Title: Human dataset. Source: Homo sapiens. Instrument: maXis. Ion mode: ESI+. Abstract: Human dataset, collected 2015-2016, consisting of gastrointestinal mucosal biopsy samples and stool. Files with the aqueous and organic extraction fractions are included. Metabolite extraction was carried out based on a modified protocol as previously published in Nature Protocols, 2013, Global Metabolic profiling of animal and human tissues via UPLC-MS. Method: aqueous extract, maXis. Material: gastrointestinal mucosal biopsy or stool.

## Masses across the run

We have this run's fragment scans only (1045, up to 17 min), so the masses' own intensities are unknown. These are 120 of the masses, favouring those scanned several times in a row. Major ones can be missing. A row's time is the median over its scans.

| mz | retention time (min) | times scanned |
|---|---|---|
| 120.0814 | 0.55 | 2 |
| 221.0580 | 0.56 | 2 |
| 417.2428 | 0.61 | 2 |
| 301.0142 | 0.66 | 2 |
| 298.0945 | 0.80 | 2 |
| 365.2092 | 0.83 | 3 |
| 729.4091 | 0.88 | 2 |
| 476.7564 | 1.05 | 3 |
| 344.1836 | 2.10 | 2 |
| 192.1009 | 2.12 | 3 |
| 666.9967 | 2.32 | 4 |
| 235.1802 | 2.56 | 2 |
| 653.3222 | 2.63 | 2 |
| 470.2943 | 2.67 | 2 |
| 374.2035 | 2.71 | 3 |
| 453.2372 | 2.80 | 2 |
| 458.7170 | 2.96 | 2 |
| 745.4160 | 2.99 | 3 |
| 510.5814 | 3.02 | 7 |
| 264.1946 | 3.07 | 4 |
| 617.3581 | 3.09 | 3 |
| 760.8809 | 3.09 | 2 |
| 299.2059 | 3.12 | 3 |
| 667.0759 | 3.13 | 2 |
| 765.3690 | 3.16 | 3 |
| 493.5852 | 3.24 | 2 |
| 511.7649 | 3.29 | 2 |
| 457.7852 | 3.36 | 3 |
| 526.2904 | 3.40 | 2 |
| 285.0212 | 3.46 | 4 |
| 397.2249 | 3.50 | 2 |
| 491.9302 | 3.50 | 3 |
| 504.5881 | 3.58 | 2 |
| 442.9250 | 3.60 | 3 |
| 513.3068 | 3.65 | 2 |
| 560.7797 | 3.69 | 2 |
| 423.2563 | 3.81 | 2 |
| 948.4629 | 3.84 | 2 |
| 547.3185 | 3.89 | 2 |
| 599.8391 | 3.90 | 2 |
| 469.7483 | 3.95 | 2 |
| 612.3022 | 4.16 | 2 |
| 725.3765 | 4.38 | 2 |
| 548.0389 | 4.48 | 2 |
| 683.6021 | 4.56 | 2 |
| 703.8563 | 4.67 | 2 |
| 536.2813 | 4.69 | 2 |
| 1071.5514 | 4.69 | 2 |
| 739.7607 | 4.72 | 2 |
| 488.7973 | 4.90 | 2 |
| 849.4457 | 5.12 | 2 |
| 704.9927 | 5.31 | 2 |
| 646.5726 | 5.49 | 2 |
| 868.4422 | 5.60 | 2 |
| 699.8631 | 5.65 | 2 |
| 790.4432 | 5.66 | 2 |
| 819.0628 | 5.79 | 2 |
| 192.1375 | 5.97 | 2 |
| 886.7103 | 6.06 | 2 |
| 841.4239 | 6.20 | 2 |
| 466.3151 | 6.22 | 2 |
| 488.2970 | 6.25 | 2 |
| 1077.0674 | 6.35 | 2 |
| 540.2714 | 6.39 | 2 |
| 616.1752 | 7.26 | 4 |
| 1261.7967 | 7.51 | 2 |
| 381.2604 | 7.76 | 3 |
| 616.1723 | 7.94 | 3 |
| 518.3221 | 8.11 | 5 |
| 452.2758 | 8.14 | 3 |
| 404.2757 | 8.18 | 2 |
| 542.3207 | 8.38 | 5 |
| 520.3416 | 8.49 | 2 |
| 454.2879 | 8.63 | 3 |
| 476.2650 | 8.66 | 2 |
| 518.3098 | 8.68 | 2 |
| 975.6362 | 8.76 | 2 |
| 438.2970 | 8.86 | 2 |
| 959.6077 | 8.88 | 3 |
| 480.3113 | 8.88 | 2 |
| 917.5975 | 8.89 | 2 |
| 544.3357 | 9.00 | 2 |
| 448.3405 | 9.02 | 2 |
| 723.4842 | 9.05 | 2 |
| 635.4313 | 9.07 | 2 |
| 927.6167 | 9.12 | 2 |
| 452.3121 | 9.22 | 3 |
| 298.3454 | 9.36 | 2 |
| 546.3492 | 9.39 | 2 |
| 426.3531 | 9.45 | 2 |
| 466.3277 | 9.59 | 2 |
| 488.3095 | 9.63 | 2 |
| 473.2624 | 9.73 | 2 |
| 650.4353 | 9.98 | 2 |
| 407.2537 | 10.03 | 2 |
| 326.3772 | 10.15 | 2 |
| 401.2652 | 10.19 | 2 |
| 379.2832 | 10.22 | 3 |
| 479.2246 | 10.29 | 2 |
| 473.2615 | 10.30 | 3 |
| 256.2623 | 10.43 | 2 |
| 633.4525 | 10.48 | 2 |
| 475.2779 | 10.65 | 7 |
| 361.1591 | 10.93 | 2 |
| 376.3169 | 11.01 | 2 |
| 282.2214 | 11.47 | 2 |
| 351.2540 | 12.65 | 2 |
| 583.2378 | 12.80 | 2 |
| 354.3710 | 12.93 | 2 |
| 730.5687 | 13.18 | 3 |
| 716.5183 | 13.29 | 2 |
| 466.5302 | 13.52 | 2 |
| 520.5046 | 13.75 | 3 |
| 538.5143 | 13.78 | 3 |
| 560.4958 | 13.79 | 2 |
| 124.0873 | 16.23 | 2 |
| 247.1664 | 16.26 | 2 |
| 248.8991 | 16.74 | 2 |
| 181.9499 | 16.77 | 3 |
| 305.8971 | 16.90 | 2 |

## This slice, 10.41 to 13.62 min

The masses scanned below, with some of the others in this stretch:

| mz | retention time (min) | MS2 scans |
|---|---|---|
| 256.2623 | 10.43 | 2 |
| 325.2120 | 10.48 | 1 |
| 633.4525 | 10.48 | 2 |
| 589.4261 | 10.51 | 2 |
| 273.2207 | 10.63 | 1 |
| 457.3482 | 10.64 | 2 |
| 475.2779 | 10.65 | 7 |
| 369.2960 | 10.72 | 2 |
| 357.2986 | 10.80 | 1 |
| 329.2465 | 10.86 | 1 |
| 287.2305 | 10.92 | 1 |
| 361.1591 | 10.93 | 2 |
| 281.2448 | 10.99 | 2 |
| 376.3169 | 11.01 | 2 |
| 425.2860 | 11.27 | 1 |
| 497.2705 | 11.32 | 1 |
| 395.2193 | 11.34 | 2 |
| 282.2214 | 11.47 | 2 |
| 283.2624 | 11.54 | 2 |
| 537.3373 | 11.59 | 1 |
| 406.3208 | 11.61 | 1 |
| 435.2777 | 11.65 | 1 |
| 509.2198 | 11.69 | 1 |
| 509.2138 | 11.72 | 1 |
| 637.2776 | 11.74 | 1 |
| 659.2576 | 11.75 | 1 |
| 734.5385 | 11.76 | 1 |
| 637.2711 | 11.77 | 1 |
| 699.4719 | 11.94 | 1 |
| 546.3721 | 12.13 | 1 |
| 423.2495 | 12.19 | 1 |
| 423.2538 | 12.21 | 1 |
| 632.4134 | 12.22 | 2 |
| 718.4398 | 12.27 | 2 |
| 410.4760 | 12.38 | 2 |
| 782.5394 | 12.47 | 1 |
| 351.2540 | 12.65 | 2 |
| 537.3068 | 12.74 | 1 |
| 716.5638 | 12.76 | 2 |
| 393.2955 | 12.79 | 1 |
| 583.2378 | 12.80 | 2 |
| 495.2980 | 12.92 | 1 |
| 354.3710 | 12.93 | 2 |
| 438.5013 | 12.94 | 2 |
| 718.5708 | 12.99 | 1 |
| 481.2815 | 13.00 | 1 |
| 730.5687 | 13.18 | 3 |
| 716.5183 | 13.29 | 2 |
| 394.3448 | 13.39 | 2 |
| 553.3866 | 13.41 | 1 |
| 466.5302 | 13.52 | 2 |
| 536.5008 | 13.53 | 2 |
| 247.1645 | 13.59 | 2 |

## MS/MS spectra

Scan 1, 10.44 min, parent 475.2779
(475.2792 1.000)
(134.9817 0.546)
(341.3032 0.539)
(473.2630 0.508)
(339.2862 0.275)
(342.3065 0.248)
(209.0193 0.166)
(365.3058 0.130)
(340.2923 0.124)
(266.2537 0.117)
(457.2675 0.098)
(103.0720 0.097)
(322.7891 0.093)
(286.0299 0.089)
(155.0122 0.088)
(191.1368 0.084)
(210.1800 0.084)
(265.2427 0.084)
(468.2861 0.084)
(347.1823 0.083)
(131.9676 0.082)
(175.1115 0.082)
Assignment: Best ion formula, uncertain: C22H45NaO7P+.

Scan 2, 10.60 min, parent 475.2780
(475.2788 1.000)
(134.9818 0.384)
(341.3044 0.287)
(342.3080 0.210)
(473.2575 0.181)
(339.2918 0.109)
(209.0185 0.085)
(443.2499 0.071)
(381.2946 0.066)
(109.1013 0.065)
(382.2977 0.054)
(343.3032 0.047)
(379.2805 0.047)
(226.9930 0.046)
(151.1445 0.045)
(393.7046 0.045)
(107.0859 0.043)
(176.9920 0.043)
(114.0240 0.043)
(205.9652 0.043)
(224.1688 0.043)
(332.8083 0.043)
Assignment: Tentatively CCCCCCCCCCCCCCCCCC(=O)OCC(O)COP(=O)(O)OC or a related isomer (C22H45O7P, [M+Na]+). Confidence 0.67.
Annotated peaks: m/z 475.2788 precursor | m/z 443.2499 C21H41NaO6P+ (loss of CH4O) | m/z 381.2946 C21H42NaO4+ (loss of CH3O3P) | m/z 379.2805 C21H40NaO4+ (loss of CH5O3P) | m/z 341.3044 C21H41O3+ (loss of CH4NaO4P) | m/z 339.2918 C21H39O3+ | m/z 176.9920 C3H7NaO5P+ | m/z 134.9818 CH5NaO4P+ | m/z 109.1013 C8H13+ | m/z 107.0859 C8H11+

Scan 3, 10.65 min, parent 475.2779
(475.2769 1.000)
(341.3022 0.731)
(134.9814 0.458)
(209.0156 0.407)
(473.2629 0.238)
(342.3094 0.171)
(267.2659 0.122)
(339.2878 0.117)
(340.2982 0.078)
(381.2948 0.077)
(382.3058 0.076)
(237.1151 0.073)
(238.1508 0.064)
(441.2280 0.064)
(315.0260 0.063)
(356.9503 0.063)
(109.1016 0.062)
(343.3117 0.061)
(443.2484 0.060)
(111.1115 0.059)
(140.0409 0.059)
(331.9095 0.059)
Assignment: Tentatively CCCCCCCCCCCCCCCCCC(=O)OCC(O)COP(=O)(O)OC or a related isomer (C22H45O7P, [M+Na]+). Confidence 0.69. Class: Glycerophospholipids.
Annotated peaks: m/z 475.2769 precursor | m/z 443.2484 C21H41NaO6P+ (loss of CH4O) | m/z 381.2948 C21H42NaO4+ (loss of CH3O3P) | m/z 341.3022 C21H41O3+ (loss of CH4NaO4P) | m/z 267.2659 C18H35O+ | m/z 134.9814 CH5NaO4P+ | m/z 109.1016 C8H13+

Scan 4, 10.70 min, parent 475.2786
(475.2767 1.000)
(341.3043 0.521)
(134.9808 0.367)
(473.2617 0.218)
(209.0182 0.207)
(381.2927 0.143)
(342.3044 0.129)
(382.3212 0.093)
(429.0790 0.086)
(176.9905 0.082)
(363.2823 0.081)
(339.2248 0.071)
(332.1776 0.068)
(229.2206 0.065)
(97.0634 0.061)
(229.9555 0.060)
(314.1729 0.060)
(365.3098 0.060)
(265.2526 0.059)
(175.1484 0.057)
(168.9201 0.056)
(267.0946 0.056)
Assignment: Tentatively CCCCCCCCCCCCCCCCCC(=O)OCC(O)COP(=O)(O)OC or a related isomer (C22H45O7P, [M+Na]+). Confidence 0.50.
Ranked candidates for C22H45O7P [M+Na]+: 0.40 CCCCCCCCCCCCCCCCCC(=O)OCC(O)COP(=O)(O)OC | 0.04 (2-methoxy-3-phosphonooxypropyl) octadecanoate, CCCCCCCCCCCCCCCCCC(=O)OCC(COP(=O)(O)O)OC | 0.56 other
Annotated peaks: m/z 475.2767 precursor | m/z 363.2823 C21H40NaO3+ (loss of CH5O4P) | m/z 341.3043 C21H41O3+ (loss of CH4NaO4P) | m/z 267.0946 C8H21NaO6P+ | m/z 176.9905 C3H7NaO5P+ | m/z 175.1484 C13H19+ | m/z 134.9808 CH5NaO4P+

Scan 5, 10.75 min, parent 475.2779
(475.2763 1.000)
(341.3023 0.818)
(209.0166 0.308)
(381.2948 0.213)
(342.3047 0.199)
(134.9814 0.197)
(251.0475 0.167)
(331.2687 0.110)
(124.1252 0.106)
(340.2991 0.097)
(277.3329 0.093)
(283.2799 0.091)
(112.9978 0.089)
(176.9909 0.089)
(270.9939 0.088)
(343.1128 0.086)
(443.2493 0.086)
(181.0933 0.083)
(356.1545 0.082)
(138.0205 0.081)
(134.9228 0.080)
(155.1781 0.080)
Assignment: Tentatively CCCCCCCCCCCCCCCCCC(=O)OCC(O)COP(=O)(O)OC or a related isomer (C22H45O7P, [M+Na]+). Confidence 0.68.
Annotated peaks: m/z 475.2763 precursor | m/z 443.2493 C21H41NaO6P+ (loss of CH4O) | m/z 381.2948 C21H42NaO4+ (loss of CH3O3P) | m/z 341.3023 C21H41O3+ (loss of CH4NaO4P) | m/z 176.9909 C3H7NaO5P+ | m/z 155.1781 C11H23+ | m/z 134.9814 CH5NaO4P+

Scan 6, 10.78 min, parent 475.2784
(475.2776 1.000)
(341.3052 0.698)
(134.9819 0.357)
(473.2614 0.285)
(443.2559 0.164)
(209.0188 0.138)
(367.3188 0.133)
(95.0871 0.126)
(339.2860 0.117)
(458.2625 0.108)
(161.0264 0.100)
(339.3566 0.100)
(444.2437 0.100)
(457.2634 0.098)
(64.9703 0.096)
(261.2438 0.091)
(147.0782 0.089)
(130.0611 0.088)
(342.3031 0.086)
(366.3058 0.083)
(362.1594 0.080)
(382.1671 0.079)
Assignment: [M+Na]+ of C22H45O7P; probably CCCCCCCCCCCCCCCCCC(=O)OCC(O)COP(=O)(O)OC or a near isomer. Confidence 0.70.
Annotated peaks: m/z 475.2776 precursor | m/z 457.2634 C22H43NaO6P+ (loss of H2O) | m/z 443.2559 C21H41NaO6P+ (loss of CH4O) | m/z 367.3188 C21H44NaO3+ (loss of CHO4P) | m/z 341.3052 C21H41O3+ (loss of CH4NaO4P) | m/z 261.2438 C15H33O3+ | m/z 134.9819 CH5NaO4P+ | m/z 95.0871 C7H11+

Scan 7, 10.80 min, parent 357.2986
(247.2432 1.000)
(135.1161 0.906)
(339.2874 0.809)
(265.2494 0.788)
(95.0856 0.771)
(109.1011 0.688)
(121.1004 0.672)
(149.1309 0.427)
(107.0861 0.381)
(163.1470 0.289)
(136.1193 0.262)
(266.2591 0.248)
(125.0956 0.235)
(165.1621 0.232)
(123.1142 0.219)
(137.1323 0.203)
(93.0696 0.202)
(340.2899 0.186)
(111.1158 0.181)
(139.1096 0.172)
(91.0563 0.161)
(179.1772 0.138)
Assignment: Tentative: MG 18:1 (C21H40O4, [M+H]+).
Annotated peaks: m/z 339.2874 C21H39O3+ (loss of H2O) | m/z 265.2494 C18H33O+ (loss of C3H8O3) | m/z 247.2432 C18H31+ | m/z 179.1772 C13H23+ (loss of C8H18O4) | m/z 165.1621 C12H21+ (loss of C9H20O4) | m/z 163.1470 C12H19+ | m/z 149.1309 C11H17+ | m/z 139.1096 C9H15O+ | m/z 137.1323 C10H17+ | m/z 135.1161 C10H15+ | m/z 125.0956 C8H13O+ | m/z 121.1004 C9H13+ | m/z 111.1158 C8H15+ | m/z 109.1011 C8H13+ | m/z 107.0861 C8H11+ | m/z 95.0856 C7H11+ | m/z 93.0696 C7H9+

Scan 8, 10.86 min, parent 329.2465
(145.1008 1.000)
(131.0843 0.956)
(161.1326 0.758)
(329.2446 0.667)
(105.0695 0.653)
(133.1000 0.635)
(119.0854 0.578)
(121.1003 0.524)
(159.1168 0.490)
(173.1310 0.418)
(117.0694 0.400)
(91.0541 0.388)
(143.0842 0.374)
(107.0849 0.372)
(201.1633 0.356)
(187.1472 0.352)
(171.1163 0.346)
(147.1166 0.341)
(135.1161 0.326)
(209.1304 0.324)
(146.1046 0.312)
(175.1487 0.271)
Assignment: C22H32O2, [M+H]+: FA 22:6 or an isomer (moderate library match).
Annotated peaks: m/z 329.2446 precursor | m/z 201.1633 C15H21+ (loss of C7H12O2) | m/z 187.1472 C14H19+ (loss of C8H14O2) | m/z 175.1487 C13H19+ (loss of C9H14O2) | m/z 173.1310 C13H17+ (loss of C9H16O2) | m/z 171.1163 C13H15+ (loss of C9H18O2) | m/z 161.1326 C12H17+ (loss of C10H16O2) | m/z 159.1168 C12H15+ (loss of C10H18O2) | m/z 147.1166 C11H15+ (loss of C11H18O2) | m/z 145.1008 C11H13+ (loss of C11H20O2) | m/z 143.0842 C11H11+ (loss of C11H22O2) | m/z 135.1161 C10H15+ (loss of C12H18O2) | m/z 133.1000 C10H13+ (loss of C12H20O2) | m/z 131.0843 C10H11+ (loss of C12H22O2) | m/z 121.1003 C9H13+ | m/z 119.0854 C9H11+ | m/z 117.0694 C9H9+ | m/z 107.0849 C8H11+ | m/z 105.0695 C8H9+ | m/z 91.0541 C7H7+

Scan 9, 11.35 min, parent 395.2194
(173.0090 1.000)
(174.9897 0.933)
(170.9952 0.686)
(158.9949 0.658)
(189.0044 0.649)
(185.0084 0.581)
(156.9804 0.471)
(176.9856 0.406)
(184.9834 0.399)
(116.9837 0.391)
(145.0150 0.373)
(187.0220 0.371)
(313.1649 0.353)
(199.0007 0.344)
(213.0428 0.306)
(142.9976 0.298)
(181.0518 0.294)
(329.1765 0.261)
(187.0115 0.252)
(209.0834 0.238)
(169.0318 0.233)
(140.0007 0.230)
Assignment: Likely metal adduct ion. A better scan would help confirm this. Confidence 0.59.

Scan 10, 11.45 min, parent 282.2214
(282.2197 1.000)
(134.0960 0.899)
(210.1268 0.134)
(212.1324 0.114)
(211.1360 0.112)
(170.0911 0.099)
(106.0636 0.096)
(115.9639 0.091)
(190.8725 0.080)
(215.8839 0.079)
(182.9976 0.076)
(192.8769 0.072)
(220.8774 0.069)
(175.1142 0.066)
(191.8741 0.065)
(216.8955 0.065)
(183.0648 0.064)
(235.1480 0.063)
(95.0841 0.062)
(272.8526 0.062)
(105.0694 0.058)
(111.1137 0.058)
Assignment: Likely formula C20H27N ([M+H]+, ion C20H28N+). Confidence 0.80.
Ranked candidates for C20H27N [M+H]+: 0.34 N-phenyl-4-(2,4,4-trimethylpentan-2-yl)aniline, CC(C)(C)CC(C)(C)c1ccc(Nc2ccccc2)cc1 | 0.21 DBDPA, CC(C)(C)c1ccc(Nc2ccc(C(C)(C)C)cc2)cc1 | 0.45 other
Annotated peaks: m/z 282.2197 precursor | m/z 210.1268 C15H16N+ (loss of C5H12) | m/z 134.0960 C9H12N+ (loss of C11H16) | m/z 106.0636 C7H8N+ (loss of C13H20) | m/z 105.0694 C8H9+ (loss of C12H19N) | m/z 95.0841 C7H11+ (loss of C13H17N)

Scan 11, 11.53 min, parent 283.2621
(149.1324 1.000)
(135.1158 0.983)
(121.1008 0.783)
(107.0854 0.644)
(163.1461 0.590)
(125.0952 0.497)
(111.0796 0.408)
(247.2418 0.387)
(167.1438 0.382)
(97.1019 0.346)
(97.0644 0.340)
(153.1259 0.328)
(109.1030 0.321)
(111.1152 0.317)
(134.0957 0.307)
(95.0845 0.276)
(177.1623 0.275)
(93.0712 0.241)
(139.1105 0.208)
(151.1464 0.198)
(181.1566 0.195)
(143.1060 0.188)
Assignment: Likely formula C18H34O2 ([M+H]+, ion C18H35O2+). Confidence 0.90.
Annotated peaks: m/z 247.2418 C18H31+ (loss of 2 H2O) | m/z 181.1566 C12H21O+ (loss of C6H14O) | m/z 167.1438 C11H19O+ (loss of C7H16O) | m/z 153.1259 C10H17O+ (loss of C8H18O) | m/z 151.1464 C11H19+ (loss of C7H16O2) | m/z 149.1324 C11H17+ | m/z 143.1060 C8H15O2+ (loss of C10H20) | m/z 139.1105 C9H15O+ (loss of C9H20O) | m/z 135.1158 C10H15+ | m/z 125.0952 C8H13O+ (loss of C10H22O) | m/z 121.1008 C9H13+ | m/z 111.1152 C8H15+ (loss of C10H20O2) | m/z 111.0796 C7H11O+ (loss of C11H24O) | m/z 107.0854 C8H11+ | m/z 97.1019 C7H13+ (loss of C11H22O2) | m/z 97.0644 C6H9O+ (loss of C12H26O) | m/z 95.0845 C7H11+ (loss of C11H24O2) | m/z 93.0712 C7H9+

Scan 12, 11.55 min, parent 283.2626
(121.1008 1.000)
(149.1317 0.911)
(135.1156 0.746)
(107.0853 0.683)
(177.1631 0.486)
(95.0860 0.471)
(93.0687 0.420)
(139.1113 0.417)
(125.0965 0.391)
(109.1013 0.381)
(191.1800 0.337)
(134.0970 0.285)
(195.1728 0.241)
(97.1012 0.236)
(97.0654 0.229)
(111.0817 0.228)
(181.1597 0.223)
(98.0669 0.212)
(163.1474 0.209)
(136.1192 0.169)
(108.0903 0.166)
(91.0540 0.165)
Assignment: Likely formula C18H34O2 ([M+H]+, ion C18H35O2+). A better scan would help confirm this. Confidence 0.77.
Annotated peaks: m/z 195.1728 C13H23O+ (loss of C5H12O) | m/z 181.1597 C12H21O+ (loss of C6H14O) | m/z 149.1317 C11H17+ | m/z 139.1113 C9H15O+ (loss of C9H20O) | m/z 135.1156 C10H15+ | m/z 125.0965 C8H13O+ (loss of C10H22O) | m/z 121.1008 C9H13+ | m/z 111.0817 C7H11O+ (loss of C11H24O) | m/z 109.1013 C8H13+ (loss of C10H22O2) | m/z 107.0853 C8H11+ | m/z 97.1012 C7H13+ (loss of C11H22O2) | m/z 97.0654 C6H9O+ (loss of C12H26O) | m/z 95.0860 C7H11+ (loss of C11H24O2) | m/z 93.0687 C7H9+ | m/z 91.0540 C7H7+

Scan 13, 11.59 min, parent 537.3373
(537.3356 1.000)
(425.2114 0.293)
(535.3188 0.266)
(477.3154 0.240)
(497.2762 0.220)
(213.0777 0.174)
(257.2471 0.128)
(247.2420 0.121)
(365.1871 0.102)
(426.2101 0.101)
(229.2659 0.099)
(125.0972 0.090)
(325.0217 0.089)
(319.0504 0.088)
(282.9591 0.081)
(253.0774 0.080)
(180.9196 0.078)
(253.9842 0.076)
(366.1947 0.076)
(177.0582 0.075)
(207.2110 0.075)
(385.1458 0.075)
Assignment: Precursor loses C2H4O2 to 477.3154.

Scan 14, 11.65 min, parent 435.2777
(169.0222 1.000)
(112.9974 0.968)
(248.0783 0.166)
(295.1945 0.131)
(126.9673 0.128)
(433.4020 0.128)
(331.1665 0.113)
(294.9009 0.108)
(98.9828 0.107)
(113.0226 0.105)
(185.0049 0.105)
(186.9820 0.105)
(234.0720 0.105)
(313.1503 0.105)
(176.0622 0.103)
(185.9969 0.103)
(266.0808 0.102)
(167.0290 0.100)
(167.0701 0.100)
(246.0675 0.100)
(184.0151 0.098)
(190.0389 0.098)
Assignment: Small ions: 169.0222 C6H5N2O4+.

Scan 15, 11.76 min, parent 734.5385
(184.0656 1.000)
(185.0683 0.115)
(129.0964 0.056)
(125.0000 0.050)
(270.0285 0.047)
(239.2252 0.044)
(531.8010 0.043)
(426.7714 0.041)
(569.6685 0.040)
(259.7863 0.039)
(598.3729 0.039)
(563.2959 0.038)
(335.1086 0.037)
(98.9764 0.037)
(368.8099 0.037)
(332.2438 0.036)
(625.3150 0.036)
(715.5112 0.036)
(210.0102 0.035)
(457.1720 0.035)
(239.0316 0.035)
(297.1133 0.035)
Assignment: Best ion formula, uncertain: C43H77NO6P+.
Annotated peaks: m/z 125.0000 C2H6O4P+

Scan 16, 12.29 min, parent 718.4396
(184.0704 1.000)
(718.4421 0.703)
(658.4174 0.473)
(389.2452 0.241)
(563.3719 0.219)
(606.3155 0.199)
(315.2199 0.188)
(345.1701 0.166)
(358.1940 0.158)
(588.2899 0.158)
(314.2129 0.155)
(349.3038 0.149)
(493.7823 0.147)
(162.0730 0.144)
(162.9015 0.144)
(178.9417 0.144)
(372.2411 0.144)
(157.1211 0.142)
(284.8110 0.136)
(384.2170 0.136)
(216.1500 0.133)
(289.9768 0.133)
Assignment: Fragments are those of a phosphatidylcholine. Mass fits PC 32:8, C40H64NO8P, as [M+H]+.
Annotated peaks: m/z 718.4421 precursor | m/z 658.4174 C38H61NO6P+ (loss of C2H4O2) | m/z 606.3155 C32H49NO8P+ (loss of C8H16) | m/z 314.2129 C20H28NO2+ | m/z 157.1211 C9H17O2+

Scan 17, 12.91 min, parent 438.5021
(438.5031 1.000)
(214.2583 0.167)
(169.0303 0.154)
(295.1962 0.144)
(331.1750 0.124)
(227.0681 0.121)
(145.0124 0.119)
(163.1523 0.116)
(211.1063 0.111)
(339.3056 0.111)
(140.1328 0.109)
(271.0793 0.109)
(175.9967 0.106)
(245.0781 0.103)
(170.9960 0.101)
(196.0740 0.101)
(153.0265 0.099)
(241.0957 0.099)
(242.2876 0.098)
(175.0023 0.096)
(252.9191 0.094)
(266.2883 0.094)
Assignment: Best ion formula, uncertain: C30H64N+. A better scan would help confirm this. Much of the strong signal is not assigned to this ion.

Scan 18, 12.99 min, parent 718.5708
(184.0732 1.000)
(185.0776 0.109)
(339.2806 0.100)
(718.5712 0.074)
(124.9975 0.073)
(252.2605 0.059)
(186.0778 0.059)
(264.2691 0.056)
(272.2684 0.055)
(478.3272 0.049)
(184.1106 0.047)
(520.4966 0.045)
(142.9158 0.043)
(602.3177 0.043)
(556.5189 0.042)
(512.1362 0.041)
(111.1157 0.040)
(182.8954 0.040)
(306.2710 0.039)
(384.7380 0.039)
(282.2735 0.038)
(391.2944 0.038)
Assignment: Level 3: PC O-32:1 | C40H80NO7P | [M+H]+.
Annotated peaks: m/z 718.5712 precursor | m/z 478.3272 C24H49NO6P+ | m/z 264.2691 C18H34N+ | m/z 111.1157 C8H15+

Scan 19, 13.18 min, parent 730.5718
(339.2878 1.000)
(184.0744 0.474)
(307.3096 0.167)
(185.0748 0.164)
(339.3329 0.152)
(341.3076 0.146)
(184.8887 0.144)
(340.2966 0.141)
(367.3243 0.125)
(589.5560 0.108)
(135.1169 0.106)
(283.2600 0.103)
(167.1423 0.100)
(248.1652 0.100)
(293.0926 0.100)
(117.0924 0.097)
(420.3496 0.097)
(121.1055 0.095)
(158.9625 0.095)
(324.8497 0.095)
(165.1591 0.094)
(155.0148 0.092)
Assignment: Best ion formula, uncertain: C41H81NO7P+. Confidence 0.79.
Annotated peaks: m/z 589.5560 C39H73O3+ (loss of C2H8NO4P) | m/z 340.2966 C24H38N+ | m/z 339.2878 C21H39O3+ | m/z 283.2600 C18H35O2+ | m/z 248.1652 C15H22NO2+ | m/z 167.1423 C11H19O+ | m/z 135.1169 C10H15+ | m/z 117.0924 C6H13O2+

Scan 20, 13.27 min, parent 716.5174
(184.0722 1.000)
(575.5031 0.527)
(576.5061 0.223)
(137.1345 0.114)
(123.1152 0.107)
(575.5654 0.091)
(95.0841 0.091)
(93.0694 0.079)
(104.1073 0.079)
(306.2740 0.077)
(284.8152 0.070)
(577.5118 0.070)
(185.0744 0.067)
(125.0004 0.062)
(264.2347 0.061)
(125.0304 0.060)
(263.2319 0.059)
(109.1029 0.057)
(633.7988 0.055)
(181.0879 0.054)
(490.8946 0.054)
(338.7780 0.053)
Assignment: The ion is C39H75NO8P+. Confidence 0.99.
Annotated peaks: m/z 575.5031 C37H67O4+ (loss of C2H8NO4P) | m/z 184.0722 C5H15NO4P+ | m/z 125.0004 C2H6O4P+ | m/z 123.1152 C9H15+ | m/z 104.1073 C5H14NO+ | m/z 95.0841 C7H11+ | m/z 93.0694 C7H9+

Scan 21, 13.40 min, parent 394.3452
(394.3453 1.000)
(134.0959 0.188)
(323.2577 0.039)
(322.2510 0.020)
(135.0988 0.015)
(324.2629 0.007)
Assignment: [M+H]+ of C28H43N; best candidate, uncertain: DODPA, CC(C)(C)CC(C)(C)c1ccc(Nc2ccc(C(C)(C)CC(C)(C)C)cc2)cc1. Confidence 0.57.
Ranked candidates for C28H43N [M+H]+: 0.57 DODPA, CC(C)(C)CC(C)(C)c1ccc(Nc2ccc(C(C)(C)CC(C)(C)C)cc2)cc1 | 0.12 CCCCCC(C)(C)c1ccc(Nc2ccc(C(C)(C)CCCCC)cc2)cc1 | 0.04 CCC(C)(C)C(C)(C)c1ccc(Nc2ccc(C(C)(C)C(C)(C)CC)cc2)cc1 | 0.27 other
Annotated peaks: m/z 394.3453 precursor | m/z 322.2510 C23H32N+ (loss of C5H12) | m/z 134.0959 C9H12N+

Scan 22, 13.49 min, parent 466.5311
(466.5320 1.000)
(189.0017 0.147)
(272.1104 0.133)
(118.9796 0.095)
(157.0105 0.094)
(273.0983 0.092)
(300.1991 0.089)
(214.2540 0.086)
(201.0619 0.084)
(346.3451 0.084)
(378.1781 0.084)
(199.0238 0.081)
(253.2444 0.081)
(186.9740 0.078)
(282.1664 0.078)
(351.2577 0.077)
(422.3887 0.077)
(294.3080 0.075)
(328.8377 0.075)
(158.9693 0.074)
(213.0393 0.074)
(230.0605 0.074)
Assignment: Best ion formula, uncertain: C32H68N+. A better scan would help confirm this.

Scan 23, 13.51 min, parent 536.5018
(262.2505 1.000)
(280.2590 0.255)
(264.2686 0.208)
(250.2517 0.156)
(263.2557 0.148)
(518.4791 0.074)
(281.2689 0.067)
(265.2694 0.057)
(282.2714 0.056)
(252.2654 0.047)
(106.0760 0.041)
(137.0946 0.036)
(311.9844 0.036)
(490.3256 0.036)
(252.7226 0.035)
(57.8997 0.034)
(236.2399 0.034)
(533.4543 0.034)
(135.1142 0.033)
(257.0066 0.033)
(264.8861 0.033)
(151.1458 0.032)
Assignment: Likely formula C34H65NO3 ([M+H]+, ion C34H66NO3+). A better scan would help confirm this. Confidence 0.71.
Annotated peaks: m/z 264.2686 C18H34N+ | m/z 262.2505 C18H32N+ | m/z 252.2654 C17H34N+ | m/z 250.2517 C17H32N+

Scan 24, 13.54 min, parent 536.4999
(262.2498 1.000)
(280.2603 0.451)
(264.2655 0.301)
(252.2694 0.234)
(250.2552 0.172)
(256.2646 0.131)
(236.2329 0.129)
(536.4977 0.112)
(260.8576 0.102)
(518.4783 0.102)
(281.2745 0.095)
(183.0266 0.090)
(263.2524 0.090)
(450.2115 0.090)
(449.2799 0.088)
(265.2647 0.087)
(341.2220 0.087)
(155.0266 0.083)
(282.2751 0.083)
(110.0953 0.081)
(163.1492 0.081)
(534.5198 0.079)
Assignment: [M+H]+ of Cer 34:2;O2, C34H65NO3 (rule-based lipid annotation).
Annotated peaks: m/z 536.4977 precursor | m/z 282.2751 C18H36NO+ | m/z 280.2603 C18H34NO+ | m/z 264.2655 C18H34N+ | m/z 262.2498 C18H32N+ | m/z 256.2646 C16H34NO+ | m/z 252.2694 C17H34N+ | m/z 163.1492 C12H19+ | m/z 110.0953 C7H12N+

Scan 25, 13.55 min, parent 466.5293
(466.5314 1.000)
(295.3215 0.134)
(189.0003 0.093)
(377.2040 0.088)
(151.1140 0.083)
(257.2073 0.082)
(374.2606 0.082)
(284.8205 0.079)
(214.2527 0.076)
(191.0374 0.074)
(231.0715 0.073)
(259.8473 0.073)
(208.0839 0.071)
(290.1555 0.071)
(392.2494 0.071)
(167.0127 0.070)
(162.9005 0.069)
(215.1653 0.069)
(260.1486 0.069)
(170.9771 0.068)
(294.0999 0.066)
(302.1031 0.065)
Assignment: Best ion formula, uncertain: C32H68N+. A better scan would help confirm this.

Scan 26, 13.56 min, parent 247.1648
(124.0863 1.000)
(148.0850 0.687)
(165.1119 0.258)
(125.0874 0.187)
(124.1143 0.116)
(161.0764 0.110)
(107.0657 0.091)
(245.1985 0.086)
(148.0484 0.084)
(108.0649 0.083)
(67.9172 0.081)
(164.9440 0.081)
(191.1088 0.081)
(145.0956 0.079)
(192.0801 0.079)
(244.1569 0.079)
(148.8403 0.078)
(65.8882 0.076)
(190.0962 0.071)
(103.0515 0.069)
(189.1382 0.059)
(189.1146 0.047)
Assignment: Best ion formula, uncertain: C12H19N6+. A better scan would help confirm this. Confidence 0.80.
Annotated peaks: m/z 189.1146 C10H13N4+ (loss of C2H6N2) | m/z 165.1119 C8H13N4+ (loss of C4H6N2) | m/z 148.0850 C8H10N3+ (loss of C4H9N3) | m/z 124.0863 C6H10N3+ (loss of C6H9N3)

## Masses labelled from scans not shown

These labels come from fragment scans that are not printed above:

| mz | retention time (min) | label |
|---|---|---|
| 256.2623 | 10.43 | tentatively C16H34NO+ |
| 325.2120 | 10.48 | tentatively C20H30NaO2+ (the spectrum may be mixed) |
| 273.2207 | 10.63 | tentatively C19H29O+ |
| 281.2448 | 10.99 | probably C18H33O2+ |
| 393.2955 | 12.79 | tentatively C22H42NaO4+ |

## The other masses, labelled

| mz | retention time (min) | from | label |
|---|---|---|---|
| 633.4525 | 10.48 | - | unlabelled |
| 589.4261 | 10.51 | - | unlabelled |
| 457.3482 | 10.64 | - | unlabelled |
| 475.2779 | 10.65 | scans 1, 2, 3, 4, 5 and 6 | likely CCCCCCCCCCCCCCCCCC(=O)OCC(O)COP(=O)(O)OC or an isomer, C22H45O7P [M+Na]+ |
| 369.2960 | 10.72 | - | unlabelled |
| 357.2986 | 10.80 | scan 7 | tentatively MG 18:1 or an isomer, C21H40O4 [M+H]+ |
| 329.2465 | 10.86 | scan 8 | tentatively FA 22:6 or an isomer, C22H32O2 [M+H]+ |
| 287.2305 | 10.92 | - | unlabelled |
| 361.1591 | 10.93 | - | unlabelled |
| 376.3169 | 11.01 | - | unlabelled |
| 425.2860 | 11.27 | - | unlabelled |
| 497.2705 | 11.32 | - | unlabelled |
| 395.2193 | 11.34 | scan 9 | probably a metal adduct ion |
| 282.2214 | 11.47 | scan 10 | probably C20H27N [M+H]+ |
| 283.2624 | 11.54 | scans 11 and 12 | probably C18H34O2 [M+H]+ |
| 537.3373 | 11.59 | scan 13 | unlabelled |
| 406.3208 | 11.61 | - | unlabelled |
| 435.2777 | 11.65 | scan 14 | unlabelled |
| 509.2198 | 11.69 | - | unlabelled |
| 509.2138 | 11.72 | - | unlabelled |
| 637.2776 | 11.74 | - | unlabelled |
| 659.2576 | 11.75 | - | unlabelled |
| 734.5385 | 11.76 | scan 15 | tentatively C43H77NO6P+ |
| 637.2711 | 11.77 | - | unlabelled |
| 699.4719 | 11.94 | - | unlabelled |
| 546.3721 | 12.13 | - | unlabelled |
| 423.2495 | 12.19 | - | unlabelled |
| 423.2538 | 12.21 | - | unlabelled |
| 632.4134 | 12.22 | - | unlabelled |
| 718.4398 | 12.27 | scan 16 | PC 32:8, C40H64NO8P [M+H]+ |
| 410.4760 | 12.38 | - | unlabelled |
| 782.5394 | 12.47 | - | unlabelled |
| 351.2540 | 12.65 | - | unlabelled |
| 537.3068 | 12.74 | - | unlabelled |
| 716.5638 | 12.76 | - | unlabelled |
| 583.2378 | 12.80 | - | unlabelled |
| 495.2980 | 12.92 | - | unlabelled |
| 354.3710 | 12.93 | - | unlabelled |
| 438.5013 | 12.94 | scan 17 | tentatively C30H64N+ (the spectrum may be mixed) |
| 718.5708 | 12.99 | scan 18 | PC O-32:1, C40H80NO7P [M+H]+ |
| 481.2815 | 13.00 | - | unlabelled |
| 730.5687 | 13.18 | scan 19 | tentatively C41H81NO7P+ |
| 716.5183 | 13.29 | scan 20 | C39H75NO8P+ |
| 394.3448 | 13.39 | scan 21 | tentatively DODPA, C28H43N [M+H]+, usually a lab contaminant |
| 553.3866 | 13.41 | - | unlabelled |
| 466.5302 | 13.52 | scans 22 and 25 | tentatively C32H68N+ |
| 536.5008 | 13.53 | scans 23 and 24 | Cer 34:2;O2, C34H65NO3 [M+H]+ |
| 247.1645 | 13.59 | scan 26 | tentatively C12H19N6+ |